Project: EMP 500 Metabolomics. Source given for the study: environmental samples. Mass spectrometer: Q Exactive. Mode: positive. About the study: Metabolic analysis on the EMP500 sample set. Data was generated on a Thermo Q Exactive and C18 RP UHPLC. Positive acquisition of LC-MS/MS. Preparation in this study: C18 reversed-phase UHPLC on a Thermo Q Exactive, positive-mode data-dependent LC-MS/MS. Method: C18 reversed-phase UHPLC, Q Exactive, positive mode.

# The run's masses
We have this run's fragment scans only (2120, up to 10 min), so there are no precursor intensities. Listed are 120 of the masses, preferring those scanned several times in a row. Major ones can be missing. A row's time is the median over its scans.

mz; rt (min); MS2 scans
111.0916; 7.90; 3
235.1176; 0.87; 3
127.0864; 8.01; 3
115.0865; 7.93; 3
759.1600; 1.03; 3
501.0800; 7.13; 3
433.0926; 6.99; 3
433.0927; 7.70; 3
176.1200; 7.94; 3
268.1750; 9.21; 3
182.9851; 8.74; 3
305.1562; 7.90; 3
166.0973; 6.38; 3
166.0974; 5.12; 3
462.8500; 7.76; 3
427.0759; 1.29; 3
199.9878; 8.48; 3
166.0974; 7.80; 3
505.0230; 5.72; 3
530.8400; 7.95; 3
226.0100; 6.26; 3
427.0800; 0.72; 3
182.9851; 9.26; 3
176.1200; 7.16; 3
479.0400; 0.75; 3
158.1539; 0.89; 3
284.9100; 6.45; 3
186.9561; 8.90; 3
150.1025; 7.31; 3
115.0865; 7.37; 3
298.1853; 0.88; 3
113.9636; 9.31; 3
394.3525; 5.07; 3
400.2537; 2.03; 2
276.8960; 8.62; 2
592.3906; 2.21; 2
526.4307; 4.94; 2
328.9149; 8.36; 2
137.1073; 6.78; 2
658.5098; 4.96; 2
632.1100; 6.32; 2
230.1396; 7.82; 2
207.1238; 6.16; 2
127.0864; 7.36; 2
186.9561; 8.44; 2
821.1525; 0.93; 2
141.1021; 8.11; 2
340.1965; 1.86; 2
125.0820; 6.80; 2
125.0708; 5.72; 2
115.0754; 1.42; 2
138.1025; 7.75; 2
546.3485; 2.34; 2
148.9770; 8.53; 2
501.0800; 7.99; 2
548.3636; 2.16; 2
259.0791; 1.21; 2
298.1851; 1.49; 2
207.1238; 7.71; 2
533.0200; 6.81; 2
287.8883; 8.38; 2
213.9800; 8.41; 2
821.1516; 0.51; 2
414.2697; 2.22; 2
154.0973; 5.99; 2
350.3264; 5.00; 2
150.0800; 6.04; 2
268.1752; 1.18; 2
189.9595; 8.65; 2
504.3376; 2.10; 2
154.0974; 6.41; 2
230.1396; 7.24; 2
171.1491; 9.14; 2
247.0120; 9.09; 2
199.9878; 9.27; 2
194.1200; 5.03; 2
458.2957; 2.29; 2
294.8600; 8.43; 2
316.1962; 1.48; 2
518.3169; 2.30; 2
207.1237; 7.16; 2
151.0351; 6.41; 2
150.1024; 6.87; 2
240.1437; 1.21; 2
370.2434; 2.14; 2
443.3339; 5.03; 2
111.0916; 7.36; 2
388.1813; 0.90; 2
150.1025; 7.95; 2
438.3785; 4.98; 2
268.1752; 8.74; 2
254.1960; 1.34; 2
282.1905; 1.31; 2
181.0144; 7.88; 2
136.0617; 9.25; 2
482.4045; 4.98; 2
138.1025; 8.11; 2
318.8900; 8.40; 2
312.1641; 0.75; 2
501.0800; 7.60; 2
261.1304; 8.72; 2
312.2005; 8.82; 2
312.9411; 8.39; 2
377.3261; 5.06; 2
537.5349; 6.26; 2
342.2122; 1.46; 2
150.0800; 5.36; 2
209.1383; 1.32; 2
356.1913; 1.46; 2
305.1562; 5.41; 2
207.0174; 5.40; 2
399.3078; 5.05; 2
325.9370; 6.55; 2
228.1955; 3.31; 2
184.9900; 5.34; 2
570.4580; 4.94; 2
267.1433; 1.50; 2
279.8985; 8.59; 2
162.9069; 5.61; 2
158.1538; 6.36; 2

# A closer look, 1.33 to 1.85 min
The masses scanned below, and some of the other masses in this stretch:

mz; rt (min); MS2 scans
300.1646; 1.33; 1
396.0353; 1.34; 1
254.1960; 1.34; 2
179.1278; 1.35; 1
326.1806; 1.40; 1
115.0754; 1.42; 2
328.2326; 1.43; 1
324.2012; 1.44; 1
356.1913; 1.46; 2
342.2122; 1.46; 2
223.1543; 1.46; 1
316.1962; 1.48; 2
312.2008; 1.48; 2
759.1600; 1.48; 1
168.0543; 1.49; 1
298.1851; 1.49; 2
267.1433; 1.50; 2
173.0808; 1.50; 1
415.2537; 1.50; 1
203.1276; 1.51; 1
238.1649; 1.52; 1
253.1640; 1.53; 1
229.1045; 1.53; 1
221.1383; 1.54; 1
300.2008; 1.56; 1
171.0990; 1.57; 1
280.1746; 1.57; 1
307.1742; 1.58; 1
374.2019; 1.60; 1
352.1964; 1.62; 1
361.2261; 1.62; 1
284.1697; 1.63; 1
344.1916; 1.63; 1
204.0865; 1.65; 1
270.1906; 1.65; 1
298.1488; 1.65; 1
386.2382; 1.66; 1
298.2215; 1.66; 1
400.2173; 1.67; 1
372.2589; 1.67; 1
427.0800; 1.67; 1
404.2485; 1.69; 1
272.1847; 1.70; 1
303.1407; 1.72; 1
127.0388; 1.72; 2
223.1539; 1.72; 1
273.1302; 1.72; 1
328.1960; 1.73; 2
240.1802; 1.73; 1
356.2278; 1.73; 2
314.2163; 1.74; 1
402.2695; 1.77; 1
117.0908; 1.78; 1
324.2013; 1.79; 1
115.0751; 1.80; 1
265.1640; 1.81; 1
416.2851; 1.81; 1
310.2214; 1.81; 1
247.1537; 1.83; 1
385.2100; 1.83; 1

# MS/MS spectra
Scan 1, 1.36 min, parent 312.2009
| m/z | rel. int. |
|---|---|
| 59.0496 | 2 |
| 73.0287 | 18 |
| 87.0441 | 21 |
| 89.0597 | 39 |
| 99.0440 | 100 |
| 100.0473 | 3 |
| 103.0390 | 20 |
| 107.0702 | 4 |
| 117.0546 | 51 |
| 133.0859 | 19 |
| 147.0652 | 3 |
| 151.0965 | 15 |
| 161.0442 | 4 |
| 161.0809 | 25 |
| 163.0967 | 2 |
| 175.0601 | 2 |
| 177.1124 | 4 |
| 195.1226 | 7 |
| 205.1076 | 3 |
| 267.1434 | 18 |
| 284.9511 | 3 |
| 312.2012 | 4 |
Best ion formula, uncertain: C13H30NO7+.
Assigned peaks:
m/z 312.2012 precursor
m/z 267.1434 C11H23O7+ (C2H7N lost)
m/z 195.1226 C8H19O5+ (C5H11NO2 lost)
m/z 177.1124 C8H17O4+ (C5H13NO3 lost)
m/z 161.0809 C7H13O4+
m/z 161.0442 C6H9O5+
m/z 151.0965 C6H15O4+ (C7H15NO3 lost)
m/z 117.0546 C5H9O3+
m/z 103.0390 C4H7O3+
m/z 99.0440 C5H7O2+
m/z 89.0597 C4H9O2+
m/z 87.0441 C4H7O2+
m/z 73.0287 C3H5O2+

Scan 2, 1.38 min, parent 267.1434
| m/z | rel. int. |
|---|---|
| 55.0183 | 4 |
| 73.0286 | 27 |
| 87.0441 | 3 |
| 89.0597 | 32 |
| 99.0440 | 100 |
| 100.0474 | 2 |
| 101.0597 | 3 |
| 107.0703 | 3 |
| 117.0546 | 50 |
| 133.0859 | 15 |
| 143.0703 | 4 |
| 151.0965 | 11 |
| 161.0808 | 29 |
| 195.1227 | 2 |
Ion formula C11H23O7+; adduct and structure open.
Assigned peaks:
m/z 161.0808 C7H13O4+ (C4H10O3 lost)
m/z 151.0965 C6H15O4+ (C5H8O3 lost)
m/z 117.0546 C5H9O3+ (C6H14O4 lost)
m/z 99.0440 C5H7O2+
m/z 89.0597 C4H9O2+ (C7H14O5 lost)
m/z 73.0286 C3H5O2+ (C8H18O5 lost)

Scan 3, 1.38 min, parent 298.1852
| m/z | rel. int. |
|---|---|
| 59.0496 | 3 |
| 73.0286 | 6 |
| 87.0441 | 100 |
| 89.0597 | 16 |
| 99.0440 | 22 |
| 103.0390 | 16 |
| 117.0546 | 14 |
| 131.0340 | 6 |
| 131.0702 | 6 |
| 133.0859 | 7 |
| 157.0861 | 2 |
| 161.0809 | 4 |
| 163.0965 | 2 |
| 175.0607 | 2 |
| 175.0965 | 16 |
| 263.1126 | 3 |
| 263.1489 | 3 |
Likely formula C12H24O7 ([M+NH4]+, ion C12H28NO7+).
Structure candidates for C12H24O7 [M+NH4]+, most likely first:
O=CCOCCOCCOCCOCCOCCO: 0.19
1,4,7,10,13,16-hexaoxacyclooctadecan-2-ol, OC1COCCOCCOCCOCCOCCO1: 0.06
something else: 0.75
Assigned peaks:
m/z 161.0809 C7H13O4+
m/z 131.0702 C6H11O3+
m/z 131.0340 C5H7O4+
m/z 117.0546 C5H9O3+
m/z 103.0390 C4H7O3+
m/z 99.0440 C5H7O2+
m/z 89.0597 C4H9O2+
m/z 87.0441 C4H7O2+
m/z 73.0286 C3H5O2+

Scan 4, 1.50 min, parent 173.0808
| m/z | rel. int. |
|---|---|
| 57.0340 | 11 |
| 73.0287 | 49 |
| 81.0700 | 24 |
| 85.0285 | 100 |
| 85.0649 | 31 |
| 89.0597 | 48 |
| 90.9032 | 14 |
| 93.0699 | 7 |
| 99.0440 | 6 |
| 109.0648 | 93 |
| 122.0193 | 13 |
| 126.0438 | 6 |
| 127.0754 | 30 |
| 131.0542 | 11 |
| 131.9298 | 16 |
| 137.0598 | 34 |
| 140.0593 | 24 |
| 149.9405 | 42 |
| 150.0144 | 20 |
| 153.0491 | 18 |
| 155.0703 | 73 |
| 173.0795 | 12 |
Likely formula C8H12O4 ([M+H]+, ion C8H13O4+).
Assigned peaks:
m/z 173.0795 precursor
m/z 155.0703 C8H11O3+ (H2O lost)
m/z 137.0598 C8H9O2+ (2 H2O lost)
m/z 127.0754 C7H11O2+ (CH2O2 lost)
m/z 109.0648 C7H9O+ (CH2O2 + H2O lost)
m/z 99.0440 C5H7O2+ (C3H6O2 lost)
m/z 93.0699 C7H9+ (CH4O4 lost)
m/z 89.0597 C4H9O2+ (C4H4O2 lost)
m/z 85.0649 C5H9O+ (C3H4O3 lost)
m/z 85.0285 C4H5O2+ (C4H8O2 lost)
m/z 81.0700 C6H9+ (C2H4O4 lost)
m/z 73.0287 C3H5O2+ (C5H8O2 lost)
m/z 57.0340 C3H5O+ (C5H8O3 lost)

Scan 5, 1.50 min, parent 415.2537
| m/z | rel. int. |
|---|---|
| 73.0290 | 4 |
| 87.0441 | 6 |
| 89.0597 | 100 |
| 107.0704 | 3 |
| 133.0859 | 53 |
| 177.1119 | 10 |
C18H38O10, [M+H]+: Nonaethylene glycol or an isomer (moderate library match). OCCOCCOCCOCCOCCOCCOCCOCCOCCO. Belongs to Organooxygen compounds.
Assigned peaks:
m/z 177.1119 C8H17O4+
m/z 107.0704 C4H11O3+
m/z 89.0597 C4H9O2+
m/z 87.0441 C4H7O2+

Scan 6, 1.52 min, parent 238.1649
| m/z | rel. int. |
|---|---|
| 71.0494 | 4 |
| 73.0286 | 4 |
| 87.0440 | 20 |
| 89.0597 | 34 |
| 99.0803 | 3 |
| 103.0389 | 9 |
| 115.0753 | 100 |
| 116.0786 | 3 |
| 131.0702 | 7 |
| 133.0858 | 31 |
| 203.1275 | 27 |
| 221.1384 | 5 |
Ion formula C10H24NO5+; adduct and structure open. Likely class: Organooxygen compounds.
Assigned peaks:
m/z 221.1384 C10H21O5+ (NH3 lost)
m/z 203.1275 C10H19O4+ (H2O + NH3 lost)
m/z 115.0753 C6H11O2+
m/z 103.0389 C4H7O3+
m/z 89.0597 C4H9O2+ (C6H15NO3 lost)
m/z 87.0440 C4H7O2+

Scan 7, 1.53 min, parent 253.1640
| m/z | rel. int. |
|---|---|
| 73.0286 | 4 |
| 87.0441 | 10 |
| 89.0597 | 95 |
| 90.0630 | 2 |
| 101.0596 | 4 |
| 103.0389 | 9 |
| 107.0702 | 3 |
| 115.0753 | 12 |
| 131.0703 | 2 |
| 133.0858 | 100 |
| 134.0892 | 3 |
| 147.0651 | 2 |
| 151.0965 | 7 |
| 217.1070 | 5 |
Level 3: related to the [M+H]+ ion of Hexaethylene glycol, OCCOCCOCCOCCOCCOCCO, with -CH2O (-30.0106 Da). So [M+H]+ of C11H24O6. Treat the relationship as a lead only.
Assigned peaks:
m/z 131.0703 C6H11O3+
m/z 103.0389 C4H7O3+
m/z 101.0596 C5H9O2+
m/z 89.0597 C4H9O2+ (C7H16O4 lost)
m/z 87.0441 C4H7O2+
m/z 73.0286 C3H5O2+

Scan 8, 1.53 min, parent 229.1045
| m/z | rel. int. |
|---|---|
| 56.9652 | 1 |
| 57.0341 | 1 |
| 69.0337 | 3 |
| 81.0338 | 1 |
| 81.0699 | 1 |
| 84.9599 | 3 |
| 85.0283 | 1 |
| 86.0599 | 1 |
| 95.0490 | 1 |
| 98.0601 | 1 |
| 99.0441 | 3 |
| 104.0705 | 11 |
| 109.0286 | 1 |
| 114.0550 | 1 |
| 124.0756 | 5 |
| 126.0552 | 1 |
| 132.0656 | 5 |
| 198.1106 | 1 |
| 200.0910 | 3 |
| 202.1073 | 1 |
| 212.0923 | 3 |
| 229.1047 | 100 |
Small ions: 104.0705 C4H10NO2+, 98.0601 C5H8NO+, 86.0599 C4H8NO+, 57.0341 C3H5O+. Formula: undetermined. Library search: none.

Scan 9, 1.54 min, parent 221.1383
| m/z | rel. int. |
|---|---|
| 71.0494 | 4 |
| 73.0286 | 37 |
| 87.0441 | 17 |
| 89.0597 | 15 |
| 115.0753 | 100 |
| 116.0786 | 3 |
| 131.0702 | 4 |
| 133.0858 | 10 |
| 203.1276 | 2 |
Likely formula C10H20O5 ([M+H]+, ion C10H21O5+).
Structure candidates for C10H20O5 [M+H]+, most likely first:
4-[2-[2-(2-hydroxyethoxy)ethoxy]ethoxy]butan-2-one, CC(=O)CCOCCOCCOCCO: 0.46
2-[2-[2-(2-ethenoxyethoxy)ethoxy]ethoxy]ethanol, C=COCCOCCOCCOCCO: 0.09
something else: 0.45
Assigned peaks:
m/z 131.0702 C6H11O3+ (C4H10O2 lost)
m/z 115.0753 C6H11O2+ (C4H10O3 lost)
m/z 89.0597 C4H9O2+ (C6H12O3 lost)
m/z 87.0441 C4H7O2+ (C6H14O3 lost)
m/z 73.0286 C3H5O2+ (C7H16O3 lost)
m/z 71.0494 C4H7O+ (C6H14O4 lost)

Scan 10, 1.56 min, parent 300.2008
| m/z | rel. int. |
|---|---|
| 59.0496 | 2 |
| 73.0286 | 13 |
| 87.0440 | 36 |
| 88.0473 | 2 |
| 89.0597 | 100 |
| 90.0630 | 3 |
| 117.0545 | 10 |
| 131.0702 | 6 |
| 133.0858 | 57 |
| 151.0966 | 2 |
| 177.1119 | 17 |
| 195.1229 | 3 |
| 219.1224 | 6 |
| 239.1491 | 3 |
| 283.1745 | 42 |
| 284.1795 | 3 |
Best structure, with high confidence: Hexaethylene glycol, OCCOCCOCCOCCOCCOCCO (C12H26O7, [M+NH4]+). Likely class: Organooxygen compounds.
Structure candidates for C12H26O7 [M+NH4]+, most likely first:
Hexaethylene glycol, OCCOCCOCCOCCOCCOCCO: 0.92
something else: 0.08
Assigned peaks:
m/z 283.1745 C12H27O7+ (NH3 lost)
m/z 219.1224 C10H19O5+
m/z 131.0702 C6H11O3+
m/z 117.0545 C5H9O3+
m/z 89.0597 C4H9O2+ from *CCOCCO
m/z 87.0440 C4H7O2+
m/z 73.0286 C3H5O2+

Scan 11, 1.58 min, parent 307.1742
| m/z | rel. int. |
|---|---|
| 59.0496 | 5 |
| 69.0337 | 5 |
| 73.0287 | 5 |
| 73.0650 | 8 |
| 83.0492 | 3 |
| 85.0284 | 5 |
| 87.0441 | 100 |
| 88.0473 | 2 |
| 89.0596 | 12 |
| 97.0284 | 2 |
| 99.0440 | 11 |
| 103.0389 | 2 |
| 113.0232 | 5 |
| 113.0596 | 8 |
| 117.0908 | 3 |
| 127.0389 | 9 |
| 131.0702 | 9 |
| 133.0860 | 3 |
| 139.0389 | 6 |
Best ion formula, uncertain: C14H27O7+. This ion alone may not settle the call.
Assigned peaks:
m/z 139.0389 C7H7O3+
m/z 131.0702 C6H11O3+ (C8H16O4 lost)
m/z 127.0389 C6H7O3+
m/z 113.0596 C6H9O2+ (C8H18O5 lost)
m/z 113.0232 C5H5O3+
m/z 99.0440 C5H7O2+
m/z 89.0596 C4H9O2+
m/z 87.0441 C4H7O2+
m/z 85.0284 C4H5O2+
m/z 73.0650 C4H9O+
m/z 73.0287 C3H5O2+
m/z 69.0337 C4H5O+
m/z 59.0496 C3H7O+

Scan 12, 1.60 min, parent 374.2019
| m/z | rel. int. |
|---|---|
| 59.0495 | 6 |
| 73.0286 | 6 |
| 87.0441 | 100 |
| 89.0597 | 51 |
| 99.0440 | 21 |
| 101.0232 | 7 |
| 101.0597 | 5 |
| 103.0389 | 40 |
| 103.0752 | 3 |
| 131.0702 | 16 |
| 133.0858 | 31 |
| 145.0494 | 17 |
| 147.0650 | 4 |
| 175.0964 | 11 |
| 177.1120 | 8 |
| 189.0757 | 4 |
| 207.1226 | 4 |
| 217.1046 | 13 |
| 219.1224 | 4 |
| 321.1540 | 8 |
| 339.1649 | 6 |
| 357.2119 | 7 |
Best ion formula, uncertain: C14H32NO10+.
Assigned peaks:
m/z 339.1649 C14H27O9+ (H2O + NH3 lost)
m/z 321.1540 C14H25O8+ (2 H2O + NH3 lost)
m/z 189.0757 C8H13O5+
m/z 177.1120 C8H17O4+ (C6H15NO6 lost)
m/z 175.0964 C8H15O4+
m/z 145.0494 C6H9O4+
m/z 131.0702 C6H11O3+
m/z 103.0389 C4H7O3+
m/z 101.0597 C5H9O2+
m/z 101.0232 C4H5O3+
m/z 99.0440 C5H7O2+
m/z 89.0597 C4H9O2+
m/z 87.0441 C4H7O2+
m/z 73.0286 C3H5O2+
m/z 59.0495 C3H7O+

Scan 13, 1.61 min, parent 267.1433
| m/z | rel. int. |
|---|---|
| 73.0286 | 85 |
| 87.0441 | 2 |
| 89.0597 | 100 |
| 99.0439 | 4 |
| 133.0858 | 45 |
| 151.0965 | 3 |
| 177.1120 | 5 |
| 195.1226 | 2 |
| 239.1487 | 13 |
Likely formula C11H22O7 ([M+H]+, ion C11H23O7+). Likely class: Carboxylic acids and derivatives.
Structure candidates for C11H22O7 [M+H]+, most likely first:
O=COCCOCCOCCOCCOCCO (in silico): 0.22
something else: 0.78
Assigned peaks:
m/z 239.1487 C10H23O6+ (CO lost)
m/z 177.1120 C8H17O4+ (C3H6O3 lost)
m/z 89.0597 C4H9O2+ (C7H14O5 lost)
m/z 73.0286 C3H5O2+ (C8H18O5 lost)

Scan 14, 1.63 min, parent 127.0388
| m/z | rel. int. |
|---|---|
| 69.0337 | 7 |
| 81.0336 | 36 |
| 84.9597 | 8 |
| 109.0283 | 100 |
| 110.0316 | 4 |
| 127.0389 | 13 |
Ion formula C6H7O3+; adduct and structure open.
Assigned peaks:
m/z 127.0389 precursor
m/z 109.0283 C6H5O2+ (H2O lost)
m/z 81.0336 C5H5O+ (CH2O2 lost)
m/z 69.0337 C4H5O+ (C2H2O2 lost)

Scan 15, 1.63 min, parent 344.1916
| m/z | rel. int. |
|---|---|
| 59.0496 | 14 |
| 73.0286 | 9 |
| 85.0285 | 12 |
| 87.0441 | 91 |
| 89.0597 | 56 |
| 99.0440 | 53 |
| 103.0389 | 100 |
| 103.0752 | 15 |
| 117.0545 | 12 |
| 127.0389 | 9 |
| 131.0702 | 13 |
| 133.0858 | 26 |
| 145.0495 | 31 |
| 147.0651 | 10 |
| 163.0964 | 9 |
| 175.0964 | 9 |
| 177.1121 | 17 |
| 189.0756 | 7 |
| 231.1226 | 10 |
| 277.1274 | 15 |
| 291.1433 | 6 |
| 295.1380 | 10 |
Likely formula C13H26O9 ([M+NH4]+, ion C13H30NO9+).
Assigned peaks:
m/z 295.1380 C12H23O8+
m/z 291.1433 C13H23O7+ (2 H2O + NH3 lost)
m/z 277.1274 C12H21O7+
m/z 231.1226 C11H19O5+
m/z 189.0756 C8H13O5+
m/z 177.1121 C8H17O4+ (C5H13NO5 lost)
m/z 175.0964 C8H15O4+
m/z 163.0964 C7H15O4+ (C6H15NO5 lost)
m/z 147.0651 C6H11O4+
m/z 145.0495 C6H9O4+
m/z 131.0702 C6H11O3+
m/z 127.0389 C6H7O3+
m/z 117.0545 C5H9O3+
m/z 103.0752 C5H11O2+
m/z 103.0389 C4H7O3+
m/z 99.0440 C5H7O2+
m/z 89.0597 C4H9O2+
m/z 87.0441 C4H7O2+
m/z 85.0285 C4H5O2+
m/z 73.0286 C3H5O2+
m/z 59.0496 C3H7O+

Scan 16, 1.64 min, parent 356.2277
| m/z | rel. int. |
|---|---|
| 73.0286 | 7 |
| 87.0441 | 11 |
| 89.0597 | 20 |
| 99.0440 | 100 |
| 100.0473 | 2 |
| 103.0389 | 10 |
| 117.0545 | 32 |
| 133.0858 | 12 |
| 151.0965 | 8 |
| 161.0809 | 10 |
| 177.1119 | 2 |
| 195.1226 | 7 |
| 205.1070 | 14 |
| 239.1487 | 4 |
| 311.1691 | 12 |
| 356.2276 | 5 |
Likely formula C15H30O8 ([M+NH4]+, ion C15H34NO8+). This scan alone may not settle the call.
Structure candidates for C15H30O8 [M+NH4]+, most likely first:
COCCOCCOCCOCCOCCOCCC(=O)OC: 0.33
COCCOCCOCCOCCOCCOCCOCC=O: 0.03
something else: 0.64
Assigned peaks:
m/z 356.2276 precursor
m/z 311.1691 C13H27O8+ (C2H7N lost)
m/z 239.1487 C10H23O6+ (C5H11NO2 lost)
m/z 195.1226 C8H19O5+ (C7H15NO3 lost)
m/z 161.0809 C7H13O4+
m/z 151.0965 C6H15O4+
m/z 117.0545 C5H9O3+
m/z 103.0389 C4H7O3+
m/z 99.0440 C5H7O2+
m/z 89.0597 C4H9O2+
m/z 87.0441 C4H7O2+
m/z 73.0286 C3H5O2+

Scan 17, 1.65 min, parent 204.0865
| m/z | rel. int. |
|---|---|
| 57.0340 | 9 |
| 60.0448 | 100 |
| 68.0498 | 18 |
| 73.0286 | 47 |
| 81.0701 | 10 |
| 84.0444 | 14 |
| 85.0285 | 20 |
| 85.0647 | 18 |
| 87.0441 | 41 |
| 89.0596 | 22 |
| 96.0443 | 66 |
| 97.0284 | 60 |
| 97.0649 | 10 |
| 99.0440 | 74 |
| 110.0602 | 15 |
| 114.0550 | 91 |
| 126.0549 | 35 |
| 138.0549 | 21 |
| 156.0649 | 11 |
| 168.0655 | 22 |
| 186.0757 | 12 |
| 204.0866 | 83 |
Ion formula C8H14NO5+; adduct and structure open. Likely class: Organooxygen compounds.
Assigned peaks:
m/z 204.0866 precursor
m/z 186.0757 C8H12NO4+ (H2O lost)
m/z 168.0655 C8H10NO3+ (2 H2O lost)
m/z 156.0649 C7H10NO3+ (CH4O2 lost)
m/z 138.0549 C7H8NO2+
m/z 126.0549 C6H8NO2+ (C2H6O3 lost)
m/z 114.0550 C5H8NO2+ (C3H6O3 lost)
m/z 110.0602 C6H8NO+ (C2H6O4 lost)
m/z 99.0440 C5H7O2+ (C3H7NO3 lost)
m/z 97.0649 C6H9O+ (C2H5NO4 lost)
m/z 97.0284 C5H5O2+ (C3H9NO3 lost)
m/z 96.0443 C5H6NO+ (C3H8O4 lost)
m/z 89.0596 C4H9O2+ (C4H5NO3 lost)
m/z 87.0441 C4H7O2+ (C4H7NO3 lost)
m/z 85.0647 C5H9O+ (C3H5NO4 lost)
m/z 85.0285 C4H5O2+ (C4H9NO3 lost)
m/z 84.0444 C4H6NO+ (C4H8O4 lost)
m/z 81.0701 C6H9+ (C2H5NO5 lost)
m/z 73.0286 C3H5O2+ (C5H9NO3 lost)
m/z 68.0498 C4H6N+ (C4H8O5 lost)
m/z 60.0448 C2H6NO+ (C6H8O4 lost)
m/z 57.0340 C3H5O+ (C5H9NO4 lost)

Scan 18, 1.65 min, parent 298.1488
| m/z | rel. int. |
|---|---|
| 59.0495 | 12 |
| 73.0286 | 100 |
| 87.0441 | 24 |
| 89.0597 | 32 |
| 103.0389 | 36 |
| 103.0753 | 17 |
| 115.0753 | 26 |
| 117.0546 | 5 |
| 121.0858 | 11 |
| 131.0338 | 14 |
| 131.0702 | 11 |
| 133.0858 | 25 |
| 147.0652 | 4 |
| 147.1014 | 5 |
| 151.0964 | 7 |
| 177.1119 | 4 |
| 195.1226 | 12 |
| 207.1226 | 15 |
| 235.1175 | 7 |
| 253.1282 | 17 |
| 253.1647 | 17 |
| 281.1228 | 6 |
Best ion formula, uncertain: C11H24NO8+.
Structure candidates for C11H20O8 [M+NH4]+, most likely first:
O=COCCOCCOCCOCCOCC(=O)O (in silico): 0.10
something else: 0.90
Assigned peaks:
m/z 281.1228 C11H21O8+ (NH3 lost)
m/z 253.1282 C10H21O7+ (CH3NO lost)
m/z 235.1175 C10H19O6+ (CH5NO2 lost)
m/z 207.1226 C9H19O5+ (C2H5NO3 lost)
m/z 195.1226 C8H19O5+ (C3H5NO3 lost)
m/z 151.0964 C6H15O4+ (C5H9NO4 lost)
m/z 147.1014 C7H15O3+ (C4H9NO5 lost)
m/z 147.0652 C6H11O4+ (C5H13NO4 lost)
m/z 131.0702 C6H11O3+ (C5H13NO5 lost)
m/z 131.0338 C5H7O4+
m/z 121.0858 C5H13O3+ (C6H11NO5 lost)
m/z 117.0546 C5H9O3+ (C6H15NO5 lost)
m/z 115.0753 C6H11O2+ (C5H13NO6 lost)
m/z 103.0753 C5H11O2+ (C6H13NO6 lost)
m/z 103.0389 C4H7O3+ (C7H17NO5 lost)
m/z 89.0597 C4H9O2+
m/z 87.0441 C4H7O2+
m/z 73.0286 C3H5O2+
m/z 59.0495 C3H7O+

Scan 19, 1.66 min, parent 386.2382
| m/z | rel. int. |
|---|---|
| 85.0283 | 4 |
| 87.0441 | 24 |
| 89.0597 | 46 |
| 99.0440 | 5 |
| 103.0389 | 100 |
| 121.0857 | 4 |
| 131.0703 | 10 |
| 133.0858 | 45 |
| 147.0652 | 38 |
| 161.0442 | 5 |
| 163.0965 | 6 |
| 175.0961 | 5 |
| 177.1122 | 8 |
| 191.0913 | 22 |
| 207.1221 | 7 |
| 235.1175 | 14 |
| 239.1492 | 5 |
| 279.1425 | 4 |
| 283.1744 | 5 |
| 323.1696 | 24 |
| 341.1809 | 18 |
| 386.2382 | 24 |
Likely formula C16H32O9 ([M+NH4]+, ion C16H36NO9+).
Structure candidates for C16H32O9 [M+NH4]+, most likely first:
CCOC(=O)COCCOCCOCCOCCOCCOCCO: 0.14
something else: 0.86
Assigned peaks:
m/z 386.2382 precursor
m/z 341.1809 C14H29O9+ (C2H7N lost)
m/z 323.1696 C14H27O8+
m/z 283.1744 C12H27O7+ (C4H9NO2 lost)
m/z 239.1492 C10H23O6+ (C6H13NO3 lost)
m/z 207.1221 C9H19O5+ (C7H17NO4 lost)
m/z 191.0913 C8H15O5+
m/z 177.1122 C8H17O4+
m/z 175.0961 C8H15O4+
m/z 163.0965 C7H15O4+
m/z 161.0442 C6H9O5+
m/z 147.0652 C6H11O4+
m/z 131.0703 C6H11O3+
m/z 121.0857 C5H13O3+
m/z 103.0389 C4H7O3+
m/z 99.0440 C5H7O2+
m/z 89.0597 C4H9O2+
m/z 87.0441 C4H7O2+

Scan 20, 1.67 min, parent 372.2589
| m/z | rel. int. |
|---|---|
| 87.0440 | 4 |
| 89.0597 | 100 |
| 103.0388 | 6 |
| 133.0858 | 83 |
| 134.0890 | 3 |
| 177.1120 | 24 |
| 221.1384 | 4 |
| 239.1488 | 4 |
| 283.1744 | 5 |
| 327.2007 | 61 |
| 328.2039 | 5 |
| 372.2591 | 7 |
Likely formula C16H34O8 ([M+NH4]+, ion C16H38NO8+). Likely class: Organooxygen compounds.
Structure candidates for C16H34O8 [M+NH4]+, most likely first:
CCOCCOCCOCCOCCOCCOCCOCCO: 0.20
something else: 0.80
Assigned peaks:
m/z 372.2591 precursor
m/z 327.2007 C14H31O8+ (C2H7N lost)
m/z 283.1744 C12H27O7+ (C4H11NO lost)
m/z 239.1488 C10H23O6+ (C6H15NO2 lost)
m/z 177.1120 C8H17O4+
m/z 103.0388 C4H7O3+
m/z 89.0597 C4H9O2+

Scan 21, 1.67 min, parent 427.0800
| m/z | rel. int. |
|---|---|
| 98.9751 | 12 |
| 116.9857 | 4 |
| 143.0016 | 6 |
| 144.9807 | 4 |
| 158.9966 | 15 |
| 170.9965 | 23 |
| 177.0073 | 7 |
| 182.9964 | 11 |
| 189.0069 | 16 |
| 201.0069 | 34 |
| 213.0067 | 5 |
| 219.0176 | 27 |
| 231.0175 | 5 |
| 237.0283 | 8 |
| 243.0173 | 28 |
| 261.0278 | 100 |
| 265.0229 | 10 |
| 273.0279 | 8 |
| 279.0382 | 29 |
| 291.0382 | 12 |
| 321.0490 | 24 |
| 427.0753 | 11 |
Candidate ion formulas, none certain: C17H19N2O9S+ 0.69. The first would be C17H18N2O9S as [M+H]+. Assuming C17H19N2O9S+: fragment formulas: 321.0490 C17H9N2O5+, 273.0279 C7H13O9S+, 261.0278 C6H13O9S+, 243.0173 C6H11O8S+, 231.0175 C5H11O8S+, 219.0176 C4H11O8S+, 213.0067 C5H9O7S+, 201.0069 C4H9O7S+, 189.0069 C3H9O7S+, 182.9964 C4H7O6S+, 170.9965 C3H7O6S+, 158.9966 C2H7O6S+, 144.9807 CH5O6S+, 143.0016 C2H7O5S+, 98.9751 H3O4S+. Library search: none.

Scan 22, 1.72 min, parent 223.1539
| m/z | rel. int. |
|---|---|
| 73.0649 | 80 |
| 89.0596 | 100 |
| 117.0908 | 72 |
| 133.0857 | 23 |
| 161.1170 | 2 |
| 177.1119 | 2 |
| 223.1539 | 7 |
Ion formula C10H23O5+; adduct and structure open. Likely class: Organooxygen compounds.
Assigned peaks:
m/z 223.1539 precursor
m/z 117.0908 C6H13O2+ (C4H10O3 lost)
m/z 89.0596 C4H9O2+ (C6H14O3 lost)
m/z 73.0649 C4H9O+ (C6H14O4 lost)

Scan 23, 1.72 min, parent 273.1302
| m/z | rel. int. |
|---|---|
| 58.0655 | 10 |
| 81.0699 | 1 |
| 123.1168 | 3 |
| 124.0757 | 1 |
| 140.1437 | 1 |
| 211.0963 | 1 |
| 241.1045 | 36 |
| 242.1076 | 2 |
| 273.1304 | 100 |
Best ion formula, uncertain: C11H22NaO6+. This ion alone may not settle the call.
Assigned peaks:
m/z 273.1304 precursor
m/z 241.1045 C10H18NaO5+ (CH4O lost)
m/z 123.1168 C9H15+

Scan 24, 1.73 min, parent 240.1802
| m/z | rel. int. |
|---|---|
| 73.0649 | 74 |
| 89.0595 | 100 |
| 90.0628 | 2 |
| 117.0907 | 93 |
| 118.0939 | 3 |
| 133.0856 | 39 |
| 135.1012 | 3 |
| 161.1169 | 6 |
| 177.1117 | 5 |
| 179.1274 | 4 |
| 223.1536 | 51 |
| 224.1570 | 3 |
Likely 3,6,9,12-Tetraoxatetradecan-1-ol, CCOCCOCCOCCOCCO (C10H22O5, [M+NH4]+). Likely class: Organooxygen compounds.
Structure candidates for C10H22O5 [M+NH4]+, most likely first:
3,6,9,12-Tetraoxatetradecan-1-ol, CCOCCOCCOCCOCCO: 0.75
something else: 0.25
Assigned peaks:
m/z 223.1536 C10H23O5+ (NH3 lost)
m/z 177.1117 C8H17O4+
m/z 161.1169 C8H17O3+ from *CCOCCOCCOCC
m/z 117.0907 C6H13O2+ from *CCOCCOCC
m/z 89.0595 C4H9O2+
m/z 73.0649 C4H9O+ from *CCOCC

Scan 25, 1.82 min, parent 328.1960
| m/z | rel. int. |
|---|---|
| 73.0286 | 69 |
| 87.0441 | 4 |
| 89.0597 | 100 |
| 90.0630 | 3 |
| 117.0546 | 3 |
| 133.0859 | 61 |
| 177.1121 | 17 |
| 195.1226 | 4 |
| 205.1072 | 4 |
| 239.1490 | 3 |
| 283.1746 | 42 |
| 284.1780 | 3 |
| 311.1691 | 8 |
Likely O=COCCOCCOCCOCCOCCOCCO (C13H26O8, [M+NH4]+). Likely class: Carboxylic acids and derivatives.
Structure candidates for C13H26O8 [M+NH4]+, most likely first:
O=COCCOCCOCCOCCOCCOCCO: 0.75
something else: 0.25
Assigned peaks:
m/z 311.1691 C13H27O8+ (NH3 lost)
m/z 283.1746 C12H27O7+ (CH3NO lost)
m/z 177.1121 C8H17O4+ from *CCOCCOCCOCCO
m/z 89.0597 C4H9O2+ from *CCOCCO
m/z 73.0286 C3H5O2+

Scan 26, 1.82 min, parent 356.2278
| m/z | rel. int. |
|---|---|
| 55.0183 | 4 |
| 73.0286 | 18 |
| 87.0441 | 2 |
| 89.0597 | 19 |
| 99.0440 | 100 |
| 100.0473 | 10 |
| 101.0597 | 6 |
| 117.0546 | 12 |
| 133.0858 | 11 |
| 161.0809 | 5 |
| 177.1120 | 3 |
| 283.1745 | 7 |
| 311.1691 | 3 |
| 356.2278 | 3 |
Likely formula C15H30O8 ([M+NH4]+, ion C15H34NO8+). This scan alone may not settle the call.
Structure candidates for C15H30O8 [M+NH4]+, most likely first:
COCCOCCOCCOCCOCCOCCC(=O)OC: 0.33
COCCOCCOCCOCCOCCOCCOCC=O: 0.03
something else: 0.64
Assigned peaks:
m/z 356.2278 precursor
m/z 283.1745 C12H27O7+ (C3H7NO lost)
m/z 161.0809 C7H13O4+
m/z 117.0546 C5H9O3+
m/z 101.0597 C5H9O2+
m/z 99.0440 C5H7O2+
m/z 89.0597 C4H9O2+
m/z 73.0286 C3H5O2+

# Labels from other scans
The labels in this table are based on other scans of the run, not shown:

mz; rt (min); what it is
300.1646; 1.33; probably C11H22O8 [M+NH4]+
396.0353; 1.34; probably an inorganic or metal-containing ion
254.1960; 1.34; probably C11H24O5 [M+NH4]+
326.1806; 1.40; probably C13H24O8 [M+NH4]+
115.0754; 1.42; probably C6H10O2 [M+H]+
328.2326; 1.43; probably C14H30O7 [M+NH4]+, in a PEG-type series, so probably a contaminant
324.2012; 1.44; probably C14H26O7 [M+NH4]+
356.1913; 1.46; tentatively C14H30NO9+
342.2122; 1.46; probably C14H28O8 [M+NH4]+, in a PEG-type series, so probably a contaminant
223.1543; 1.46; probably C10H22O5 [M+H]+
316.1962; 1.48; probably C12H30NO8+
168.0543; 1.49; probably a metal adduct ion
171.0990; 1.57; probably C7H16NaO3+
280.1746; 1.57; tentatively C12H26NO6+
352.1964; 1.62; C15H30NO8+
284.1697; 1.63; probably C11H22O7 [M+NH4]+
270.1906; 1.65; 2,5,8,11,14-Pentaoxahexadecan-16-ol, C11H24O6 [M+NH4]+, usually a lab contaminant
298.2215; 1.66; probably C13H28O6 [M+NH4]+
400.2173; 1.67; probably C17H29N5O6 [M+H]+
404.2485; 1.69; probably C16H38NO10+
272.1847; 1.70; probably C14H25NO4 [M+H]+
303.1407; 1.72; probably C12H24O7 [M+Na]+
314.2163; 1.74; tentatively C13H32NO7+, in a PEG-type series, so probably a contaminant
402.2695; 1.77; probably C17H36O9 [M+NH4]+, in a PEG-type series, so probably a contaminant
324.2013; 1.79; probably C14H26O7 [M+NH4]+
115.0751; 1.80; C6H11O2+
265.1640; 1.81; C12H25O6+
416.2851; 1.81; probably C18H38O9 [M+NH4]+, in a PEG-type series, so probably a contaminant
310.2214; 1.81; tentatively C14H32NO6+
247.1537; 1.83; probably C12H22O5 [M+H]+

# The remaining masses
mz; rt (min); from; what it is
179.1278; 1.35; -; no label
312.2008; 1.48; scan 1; tentatively C13H30NO7+, in a PEG-type series, so probably a contaminant
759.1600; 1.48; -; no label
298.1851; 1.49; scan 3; probably C12H24O7 [M+NH4]+, in a PEG-type series, so probably a contaminant
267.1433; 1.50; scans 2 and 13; probably C11H22O7 [M+H]+
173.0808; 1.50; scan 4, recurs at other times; probably C8H12O4 [M+H]+ (perhaps background, or a peak's tail)
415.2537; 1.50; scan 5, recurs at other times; tentatively Nonaethylene glycol or an isomer, C18H38O10 [M+H]+, usually a lab contaminant (perhaps background, or a peak's tail)
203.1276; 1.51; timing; probably [M+H-H2O]+ of the molecule that gives 221.1383 (C10H20O5)
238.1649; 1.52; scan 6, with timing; probably [M+NH4]+ of the molecule that gives 221.1383 (C10H20O5)
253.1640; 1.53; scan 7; probably C11H24O6 [M+H]+
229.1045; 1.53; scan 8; no label
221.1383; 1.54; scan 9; probably C10H20O5 [M+H]+
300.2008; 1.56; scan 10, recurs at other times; Hexaethylene glycol, C12H26O7 [M+NH4]+, usually a lab contaminant (perhaps background, or a peak's tail)
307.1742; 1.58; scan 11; tentatively C14H27O7+
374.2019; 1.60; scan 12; tentatively C14H32NO10+
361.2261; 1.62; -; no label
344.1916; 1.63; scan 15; probably C13H26O9 [M+NH4]+
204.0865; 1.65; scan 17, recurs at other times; C8H14NO5+ (perhaps background, or a peak's tail)
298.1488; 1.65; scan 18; tentatively C11H24NO8+
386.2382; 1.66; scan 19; probably C16H32O9 [M+NH4]+, in a PEG-type series, so probably a contaminant
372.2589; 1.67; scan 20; probably C16H34O8 [M+NH4]+, in a PEG-type series, so probably a contaminant
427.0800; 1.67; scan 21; no label
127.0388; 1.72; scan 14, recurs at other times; C6H7O3+ (perhaps background, or a peak's tail)
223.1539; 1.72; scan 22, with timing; probably [M+H]+ of the molecule that gives 240.1802 (likely 3,6,9,12-Tetraoxatetradecan-1-ol), usually a lab contaminant
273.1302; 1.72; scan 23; tentatively C11H22NaO6+
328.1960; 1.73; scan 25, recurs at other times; likely O=COCCOCCOCCOCCOCCOCCO, C13H26O8 [M+NH4]+, usually a lab contaminant (perhaps background, or a peak's tail)
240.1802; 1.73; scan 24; likely 3,6,9,12-Tetraoxatetradecan-1-ol, C10H22O5 [M+NH4]+, usually a lab contaminant
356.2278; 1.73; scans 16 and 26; probably C15H30O8 [M+NH4]+, in a PEG-type series, so probably a contaminant
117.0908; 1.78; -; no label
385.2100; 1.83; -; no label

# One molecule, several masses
- At 1.54 min, 3 masses probably come from one molecule, C10H20O5: 221.1383 [M+H]+, 238.1649 [M+NH4]+ and 203.1276 [M+H-H2O]+.
- At 1.73 min, 2 masses probably come from one molecule, likely 3,6,9,12-Tetraoxatetradecan-1-ol (C10H22O5), usually a lab contaminant: 240.1802 [M+NH4]+ and 223.1539 [M+H]+.